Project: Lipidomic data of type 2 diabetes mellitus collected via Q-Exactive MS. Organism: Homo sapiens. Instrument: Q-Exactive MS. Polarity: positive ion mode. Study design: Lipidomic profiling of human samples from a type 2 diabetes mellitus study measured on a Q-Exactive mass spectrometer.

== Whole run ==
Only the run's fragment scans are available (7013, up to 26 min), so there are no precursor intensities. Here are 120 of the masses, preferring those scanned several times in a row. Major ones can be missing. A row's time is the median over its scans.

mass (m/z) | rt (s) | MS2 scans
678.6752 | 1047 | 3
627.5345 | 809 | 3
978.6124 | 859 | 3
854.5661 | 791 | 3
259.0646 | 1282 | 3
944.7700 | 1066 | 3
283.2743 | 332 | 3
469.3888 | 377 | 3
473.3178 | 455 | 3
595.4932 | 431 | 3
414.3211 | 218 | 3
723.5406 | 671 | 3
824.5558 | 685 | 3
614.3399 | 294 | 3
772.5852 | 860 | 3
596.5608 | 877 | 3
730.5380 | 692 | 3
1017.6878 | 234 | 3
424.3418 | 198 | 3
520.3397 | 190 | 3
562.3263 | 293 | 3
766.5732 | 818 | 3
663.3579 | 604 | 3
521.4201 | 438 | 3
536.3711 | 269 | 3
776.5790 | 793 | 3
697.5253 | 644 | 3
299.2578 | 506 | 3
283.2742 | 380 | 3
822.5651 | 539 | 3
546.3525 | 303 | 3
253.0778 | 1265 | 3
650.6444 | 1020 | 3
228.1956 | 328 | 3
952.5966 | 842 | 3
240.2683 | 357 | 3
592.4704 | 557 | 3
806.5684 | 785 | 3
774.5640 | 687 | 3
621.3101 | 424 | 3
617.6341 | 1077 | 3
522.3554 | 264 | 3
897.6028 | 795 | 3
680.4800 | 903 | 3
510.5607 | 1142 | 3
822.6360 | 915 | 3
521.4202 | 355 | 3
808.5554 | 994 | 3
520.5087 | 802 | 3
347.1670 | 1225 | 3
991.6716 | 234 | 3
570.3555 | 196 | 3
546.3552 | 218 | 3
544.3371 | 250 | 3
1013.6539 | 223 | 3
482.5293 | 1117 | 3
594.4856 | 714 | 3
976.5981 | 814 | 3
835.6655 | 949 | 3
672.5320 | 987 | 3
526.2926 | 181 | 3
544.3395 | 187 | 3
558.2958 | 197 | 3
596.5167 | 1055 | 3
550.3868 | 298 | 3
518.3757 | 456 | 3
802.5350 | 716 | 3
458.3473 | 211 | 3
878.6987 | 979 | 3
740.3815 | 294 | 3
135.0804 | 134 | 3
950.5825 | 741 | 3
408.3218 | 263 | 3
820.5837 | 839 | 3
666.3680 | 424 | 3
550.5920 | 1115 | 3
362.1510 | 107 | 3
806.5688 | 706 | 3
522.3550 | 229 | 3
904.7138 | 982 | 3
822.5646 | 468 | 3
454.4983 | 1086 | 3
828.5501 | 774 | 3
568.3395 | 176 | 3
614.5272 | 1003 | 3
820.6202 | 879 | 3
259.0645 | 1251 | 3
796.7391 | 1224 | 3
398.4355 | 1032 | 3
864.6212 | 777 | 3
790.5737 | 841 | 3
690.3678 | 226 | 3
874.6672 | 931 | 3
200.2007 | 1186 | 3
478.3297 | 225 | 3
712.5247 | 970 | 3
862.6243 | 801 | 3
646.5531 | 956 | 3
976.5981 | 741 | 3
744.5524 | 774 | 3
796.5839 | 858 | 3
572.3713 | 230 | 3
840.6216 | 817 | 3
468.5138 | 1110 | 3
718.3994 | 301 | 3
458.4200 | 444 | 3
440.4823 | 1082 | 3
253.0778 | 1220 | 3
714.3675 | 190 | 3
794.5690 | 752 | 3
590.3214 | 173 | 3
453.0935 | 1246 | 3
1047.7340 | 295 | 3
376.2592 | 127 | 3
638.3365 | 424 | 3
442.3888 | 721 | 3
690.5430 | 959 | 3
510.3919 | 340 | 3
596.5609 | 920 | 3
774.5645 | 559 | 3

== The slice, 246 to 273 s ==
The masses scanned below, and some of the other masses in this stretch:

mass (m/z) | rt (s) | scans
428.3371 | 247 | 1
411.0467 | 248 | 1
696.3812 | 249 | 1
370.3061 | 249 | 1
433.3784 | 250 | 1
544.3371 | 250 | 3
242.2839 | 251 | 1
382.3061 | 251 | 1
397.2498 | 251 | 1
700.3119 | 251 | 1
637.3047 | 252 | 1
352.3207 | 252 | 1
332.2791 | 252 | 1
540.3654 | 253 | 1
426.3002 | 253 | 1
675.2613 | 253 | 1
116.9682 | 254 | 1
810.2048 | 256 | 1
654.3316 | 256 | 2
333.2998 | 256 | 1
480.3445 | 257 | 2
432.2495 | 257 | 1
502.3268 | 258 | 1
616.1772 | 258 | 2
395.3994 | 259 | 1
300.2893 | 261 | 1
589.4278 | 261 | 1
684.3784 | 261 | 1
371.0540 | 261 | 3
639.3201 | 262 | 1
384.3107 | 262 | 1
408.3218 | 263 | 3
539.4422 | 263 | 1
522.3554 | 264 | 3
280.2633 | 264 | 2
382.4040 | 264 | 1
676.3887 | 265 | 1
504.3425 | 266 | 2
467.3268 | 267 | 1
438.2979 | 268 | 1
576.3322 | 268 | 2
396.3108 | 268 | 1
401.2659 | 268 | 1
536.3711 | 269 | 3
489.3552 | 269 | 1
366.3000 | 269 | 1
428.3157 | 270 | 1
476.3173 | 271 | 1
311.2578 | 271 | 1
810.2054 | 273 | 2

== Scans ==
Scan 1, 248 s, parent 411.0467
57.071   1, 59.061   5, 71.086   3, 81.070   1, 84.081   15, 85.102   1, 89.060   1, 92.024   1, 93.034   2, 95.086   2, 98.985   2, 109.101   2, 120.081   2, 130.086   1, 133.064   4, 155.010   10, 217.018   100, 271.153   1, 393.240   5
Formula candidates: C11H17N4O9P2+, score 0.27. Low-mass fragments fit 84.081 C5H10N+. Often a marker: 84.081 (lysine or pipecolate immonium); isomers are possible.

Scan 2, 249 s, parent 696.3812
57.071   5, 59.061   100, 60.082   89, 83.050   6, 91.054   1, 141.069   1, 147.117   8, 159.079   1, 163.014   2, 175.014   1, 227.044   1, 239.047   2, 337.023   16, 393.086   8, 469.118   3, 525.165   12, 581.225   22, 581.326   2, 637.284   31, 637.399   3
Low-mass fragments fit 147.117 C11H15+, 83.050 C5H7O+.

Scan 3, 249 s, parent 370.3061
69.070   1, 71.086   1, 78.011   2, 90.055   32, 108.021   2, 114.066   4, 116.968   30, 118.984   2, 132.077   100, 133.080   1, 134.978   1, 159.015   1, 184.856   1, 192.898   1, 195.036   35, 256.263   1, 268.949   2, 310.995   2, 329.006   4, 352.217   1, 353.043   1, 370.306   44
Likely formula C20H39N3O3 ([M+H]+, ion C20H40N3O3+). Estimated probability 0.74.
Assigned peaks: 90.055 C3H8NO2+; 114.066 C4H8N3O+; 132.077 C4H10N3O2+; 370.306 precursor

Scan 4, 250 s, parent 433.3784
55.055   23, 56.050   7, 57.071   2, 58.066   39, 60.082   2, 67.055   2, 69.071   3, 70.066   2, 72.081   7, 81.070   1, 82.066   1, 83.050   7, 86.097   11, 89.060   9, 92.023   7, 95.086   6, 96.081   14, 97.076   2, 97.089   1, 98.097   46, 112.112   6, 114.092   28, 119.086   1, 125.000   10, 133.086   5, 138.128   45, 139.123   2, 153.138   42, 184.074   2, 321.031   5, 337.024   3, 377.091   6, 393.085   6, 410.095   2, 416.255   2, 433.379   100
Low-mass fragments fit 138.128 C9H16N+, 133.086 C6H13O3+, 114.092 C6H12NO+, 112.112 C7H14N+, 98.097 C6H12N+, 97.076 C5H9N2+, 96.081 C6H10N+, 95.086 C7H11+, 89.060 C4H9O2+, 86.097 C5H12N+, 83.050 C5H7O+, 72.081 C4H10N+, 69.071 C5H9+, 56.050 C3H6N+. Often a marker: 89.060 (polyethylene glycol unit); isomers are possible.

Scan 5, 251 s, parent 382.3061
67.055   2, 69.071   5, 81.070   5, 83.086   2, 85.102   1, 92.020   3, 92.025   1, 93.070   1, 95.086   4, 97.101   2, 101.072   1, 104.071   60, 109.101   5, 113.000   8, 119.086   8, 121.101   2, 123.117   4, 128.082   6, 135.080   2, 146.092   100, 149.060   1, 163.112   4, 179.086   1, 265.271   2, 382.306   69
Low-mass fragments fit 128.082 C5H10N3O+, 119.086 C9H11+, 109.101 C8H13+, 104.071 C4H10NO2+, 69.071 C5H9+.

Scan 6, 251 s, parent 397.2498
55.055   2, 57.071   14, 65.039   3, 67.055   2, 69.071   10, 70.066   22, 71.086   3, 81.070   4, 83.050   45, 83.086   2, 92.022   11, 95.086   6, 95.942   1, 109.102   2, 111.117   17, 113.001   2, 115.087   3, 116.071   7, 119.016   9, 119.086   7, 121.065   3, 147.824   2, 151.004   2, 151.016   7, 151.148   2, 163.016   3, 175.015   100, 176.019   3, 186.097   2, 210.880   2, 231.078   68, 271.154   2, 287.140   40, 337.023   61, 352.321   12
Low-mass fragments fit 119.086 C9H11+, 116.071 C5H10NO2+, 111.117 C8H15+, 95.086 C7H11+, 83.050 C5H7O+, 70.066 C4H8N+, 69.071 C5H9+. Often a marker: 70.066 (proline immonium); isomers are possible.

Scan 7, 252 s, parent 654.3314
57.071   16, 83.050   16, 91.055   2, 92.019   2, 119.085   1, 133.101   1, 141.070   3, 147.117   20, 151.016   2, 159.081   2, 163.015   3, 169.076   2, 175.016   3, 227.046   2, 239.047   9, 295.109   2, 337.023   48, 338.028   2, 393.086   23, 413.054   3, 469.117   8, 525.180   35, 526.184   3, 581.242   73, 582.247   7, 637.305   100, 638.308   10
Ion formula probably C33H54NO8P2+.

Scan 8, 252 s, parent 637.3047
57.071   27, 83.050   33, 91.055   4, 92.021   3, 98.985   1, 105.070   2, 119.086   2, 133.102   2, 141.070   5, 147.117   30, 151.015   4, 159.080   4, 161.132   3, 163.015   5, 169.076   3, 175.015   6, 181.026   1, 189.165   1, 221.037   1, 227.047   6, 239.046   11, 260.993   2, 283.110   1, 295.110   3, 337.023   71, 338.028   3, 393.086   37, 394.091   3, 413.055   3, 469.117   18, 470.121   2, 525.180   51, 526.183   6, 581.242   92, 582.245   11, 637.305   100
Ion formula probably C33H51O8P2+.

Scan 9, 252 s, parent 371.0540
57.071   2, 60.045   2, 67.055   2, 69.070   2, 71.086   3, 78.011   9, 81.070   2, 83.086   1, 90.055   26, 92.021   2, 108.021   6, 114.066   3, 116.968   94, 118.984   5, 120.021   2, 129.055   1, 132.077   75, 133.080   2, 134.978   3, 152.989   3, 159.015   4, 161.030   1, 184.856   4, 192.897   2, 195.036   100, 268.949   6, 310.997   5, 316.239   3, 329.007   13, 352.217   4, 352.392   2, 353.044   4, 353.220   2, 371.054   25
Likely metal adduct ion. A better scan would help confirm this. Estimated probability 0.76.

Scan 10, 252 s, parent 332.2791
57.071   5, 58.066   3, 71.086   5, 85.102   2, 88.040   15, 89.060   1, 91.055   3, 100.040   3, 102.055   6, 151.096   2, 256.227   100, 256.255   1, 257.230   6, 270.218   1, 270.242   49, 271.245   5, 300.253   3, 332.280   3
Likely formula C18H37NO4 ([M+H]+, ion C18H38NO4+).

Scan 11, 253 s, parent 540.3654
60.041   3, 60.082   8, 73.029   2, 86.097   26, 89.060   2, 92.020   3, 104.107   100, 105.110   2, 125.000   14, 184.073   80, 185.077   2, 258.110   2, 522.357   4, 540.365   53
Likely formula C26H54NO8P ([M+H]+, ion C26H55NO8P+). Estimated probability 0.95.
Assigned peaks: 60.082 C3H10N+; 86.097 C5H12N+; 104.107 C5H14NO+; 125.000 C2H6O4P+; 184.073 C5H15NO4P+; 540.365 precursor

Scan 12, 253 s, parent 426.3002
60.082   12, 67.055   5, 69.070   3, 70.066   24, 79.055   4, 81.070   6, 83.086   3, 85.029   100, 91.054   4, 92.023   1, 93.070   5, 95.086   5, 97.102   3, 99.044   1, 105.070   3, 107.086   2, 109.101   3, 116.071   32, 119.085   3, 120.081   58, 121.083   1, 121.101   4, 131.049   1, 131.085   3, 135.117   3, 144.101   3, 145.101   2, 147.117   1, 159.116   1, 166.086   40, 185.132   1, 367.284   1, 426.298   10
Likely formula C27H39NO3 ([M+H]+, ion C27H40NO3+). Estimated probability 0.79.
Assigned peaks: 60.082 C3H10N+; 67.055 C5H7+; 70.066 C4H8N+; 79.055 C6H7+; 81.070 C6H9+; 85.029 C4H5O2+; 91.054 C7H7+; 93.070 C7H9+; 95.086 C7H11+; 116.071 C5H10NO2+; 120.081 C8H10N+; 121.101 C9H13+; 166.086 C9H12NO2+; 426.298 precursor

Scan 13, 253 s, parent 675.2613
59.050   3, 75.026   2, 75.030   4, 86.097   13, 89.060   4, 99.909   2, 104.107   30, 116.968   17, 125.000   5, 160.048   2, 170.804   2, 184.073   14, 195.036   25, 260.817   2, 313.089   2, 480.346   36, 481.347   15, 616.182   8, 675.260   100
Low-mass fragments fit 104.107 C5H14NO+, 89.060 C4H9O2+, 86.097 C5H12N+. Often a marker: 104.107 (choline); isomers are possible.

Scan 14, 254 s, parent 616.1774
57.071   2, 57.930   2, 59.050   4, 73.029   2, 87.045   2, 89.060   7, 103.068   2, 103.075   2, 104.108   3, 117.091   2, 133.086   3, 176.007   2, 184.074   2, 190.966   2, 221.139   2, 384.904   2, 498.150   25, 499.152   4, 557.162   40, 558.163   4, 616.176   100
Low-mass fragments fit 133.086 C6H13O3+, 117.091 C6H13O2+, 89.060 C4H9O2+, 73.029 C3H5O2+. Often a marker: 89.060 (polyethylene glycol unit); isomers are possible.

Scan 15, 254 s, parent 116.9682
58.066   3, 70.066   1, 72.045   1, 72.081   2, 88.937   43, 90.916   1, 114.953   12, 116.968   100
Likely inorganic or metal-containing ion. Estimated probability 0.80.

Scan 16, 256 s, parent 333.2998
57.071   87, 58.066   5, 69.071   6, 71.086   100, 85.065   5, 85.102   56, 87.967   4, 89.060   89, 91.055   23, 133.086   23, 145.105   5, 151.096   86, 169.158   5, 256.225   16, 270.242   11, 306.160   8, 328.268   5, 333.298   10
Tentatively 2-[2-(2-tridecoxyethoxy)ethoxy]ethanol, CCCCCCCCCCCCCOCCOCCOCCO or a related isomer (C19H40O4, [M+H]+). Estimated probability 0.63. Class: Organooxygen compounds.
Assigned peaks: 57.071 C4H9+; 69.071 C5H9+; 71.086 C5H11+; 85.065 C5H9O+; 85.102 C6H13+; 91.055 C7H7+; 151.096 C6H15O4+; 333.298 precursor

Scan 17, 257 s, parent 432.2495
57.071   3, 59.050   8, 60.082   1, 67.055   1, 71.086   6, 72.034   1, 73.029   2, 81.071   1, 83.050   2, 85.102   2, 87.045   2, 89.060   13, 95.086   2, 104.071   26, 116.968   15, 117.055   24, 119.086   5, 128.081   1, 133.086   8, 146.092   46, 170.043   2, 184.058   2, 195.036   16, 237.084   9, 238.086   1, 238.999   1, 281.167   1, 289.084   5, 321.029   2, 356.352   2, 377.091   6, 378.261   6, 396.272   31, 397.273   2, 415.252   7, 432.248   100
Low-mass fragments fit 133.086 C6H13O3+, 119.086 C9H11+, 117.055 C5H9O3+, 104.071 C4H10NO2+, 89.060 C4H9O2+, 87.045 C4H7O2+, 71.086 C5H11+. Often a marker: 133.086 (polyethylene glycol unit), 89.060 (polyethylene glycol unit); isomers are possible.

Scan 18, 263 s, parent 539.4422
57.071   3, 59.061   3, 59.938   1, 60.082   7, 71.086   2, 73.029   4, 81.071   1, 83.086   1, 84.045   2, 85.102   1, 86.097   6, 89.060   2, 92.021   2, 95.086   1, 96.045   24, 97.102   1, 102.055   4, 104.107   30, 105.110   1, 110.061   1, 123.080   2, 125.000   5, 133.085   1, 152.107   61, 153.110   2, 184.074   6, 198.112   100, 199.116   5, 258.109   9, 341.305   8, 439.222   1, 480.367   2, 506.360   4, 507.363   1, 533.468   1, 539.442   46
Formula candidates: C31H59N2O5+, score 0.48. Low-mass fragments fit 152.107 C9H14NO+, 104.107 C5H14NO+, 96.045 C5H6NO+, 86.097 C5H12N+. Often a marker: 104.107 (choline); isomers are possible.

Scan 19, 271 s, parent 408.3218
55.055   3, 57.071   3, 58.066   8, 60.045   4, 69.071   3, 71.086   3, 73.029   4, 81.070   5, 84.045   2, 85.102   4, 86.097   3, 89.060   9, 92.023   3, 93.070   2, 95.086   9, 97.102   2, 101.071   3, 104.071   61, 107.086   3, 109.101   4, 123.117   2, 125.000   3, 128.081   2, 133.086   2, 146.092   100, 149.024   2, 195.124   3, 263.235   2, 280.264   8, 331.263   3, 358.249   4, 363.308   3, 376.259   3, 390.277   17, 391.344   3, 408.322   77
Likely formula C23H41N3O3 ([M+H]+, ion C23H42N3O3+). A better scan would help confirm this. Estimated probability 0.76.
Structure candidates for C23H41N3O3 [M+H]+, most likely first: CCCCCC=CCC=CCCCCCCCC(=O)NC(=N)N(C)CC(=O)OC (in silico): 0.14; not listed: 0.86
Assigned peaks: 58.066 C3H8N+; 81.070 C6H9+; 95.086 C7H11+; 104.071 C4H10NO2+; 146.092 C5H12N3O2+; 280.264 C18H34NO+; 408.322 precursor

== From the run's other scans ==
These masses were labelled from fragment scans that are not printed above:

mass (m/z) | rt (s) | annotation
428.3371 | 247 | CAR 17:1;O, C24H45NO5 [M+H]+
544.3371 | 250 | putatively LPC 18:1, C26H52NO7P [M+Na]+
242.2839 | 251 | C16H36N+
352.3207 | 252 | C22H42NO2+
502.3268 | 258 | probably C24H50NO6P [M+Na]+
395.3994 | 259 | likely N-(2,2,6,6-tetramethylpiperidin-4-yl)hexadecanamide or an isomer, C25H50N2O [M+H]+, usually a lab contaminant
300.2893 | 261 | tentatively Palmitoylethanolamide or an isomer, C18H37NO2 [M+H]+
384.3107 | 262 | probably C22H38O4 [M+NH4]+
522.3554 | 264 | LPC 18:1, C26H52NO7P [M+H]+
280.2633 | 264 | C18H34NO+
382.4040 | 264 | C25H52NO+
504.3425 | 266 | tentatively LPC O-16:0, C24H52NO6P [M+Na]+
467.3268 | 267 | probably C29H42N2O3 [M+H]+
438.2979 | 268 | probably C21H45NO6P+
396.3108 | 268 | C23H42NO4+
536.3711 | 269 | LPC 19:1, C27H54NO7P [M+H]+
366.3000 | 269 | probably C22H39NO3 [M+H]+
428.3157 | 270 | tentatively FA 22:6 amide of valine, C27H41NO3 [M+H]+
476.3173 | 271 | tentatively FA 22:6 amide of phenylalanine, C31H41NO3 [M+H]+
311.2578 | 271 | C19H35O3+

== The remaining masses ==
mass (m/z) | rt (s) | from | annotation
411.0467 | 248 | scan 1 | no label
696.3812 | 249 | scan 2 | no label
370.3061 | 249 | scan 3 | probably C20H39N3O3 [M+H]+
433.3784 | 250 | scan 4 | no label
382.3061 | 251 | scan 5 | no label
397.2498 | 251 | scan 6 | no label
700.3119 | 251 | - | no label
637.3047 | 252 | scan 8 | tentatively C33H51O8P2+
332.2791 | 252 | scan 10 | probably C18H37NO4 [M+H]+
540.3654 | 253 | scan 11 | probably C26H54NO8P [M+H]+
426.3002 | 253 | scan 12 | probably C27H39NO3 [M+H]+
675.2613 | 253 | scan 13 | no label
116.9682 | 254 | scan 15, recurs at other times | probably an inorganic or metal-containing ion (perhaps background, or a peak's tail)
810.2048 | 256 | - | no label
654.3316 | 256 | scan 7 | tentatively C33H54NO8P2+
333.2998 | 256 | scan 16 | tentatively 2-[2-(2-tridecoxyethoxy)ethoxy]ethanol or an isomer, C19H40O4 [M+H]+, usually a lab contaminant
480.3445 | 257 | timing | probably [M+H]+ of the molecule that gives 502.3268 (C24H50NO6P)
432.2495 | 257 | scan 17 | no label
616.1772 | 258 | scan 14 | no label
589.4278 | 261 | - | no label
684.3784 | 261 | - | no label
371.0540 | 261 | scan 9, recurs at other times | probably a metal adduct ion (perhaps background, or a peak's tail)
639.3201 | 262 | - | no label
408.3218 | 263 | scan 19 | probably C23H41N3O3 [M+H]+
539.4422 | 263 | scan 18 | no label
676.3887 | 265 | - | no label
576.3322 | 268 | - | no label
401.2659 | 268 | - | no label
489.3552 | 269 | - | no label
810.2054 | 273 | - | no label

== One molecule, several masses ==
- At 258 s, 2 masses probably come from one molecule, C24H50NO6P: 502.3268 [M+Na]+ and 480.3445 [M+H]+.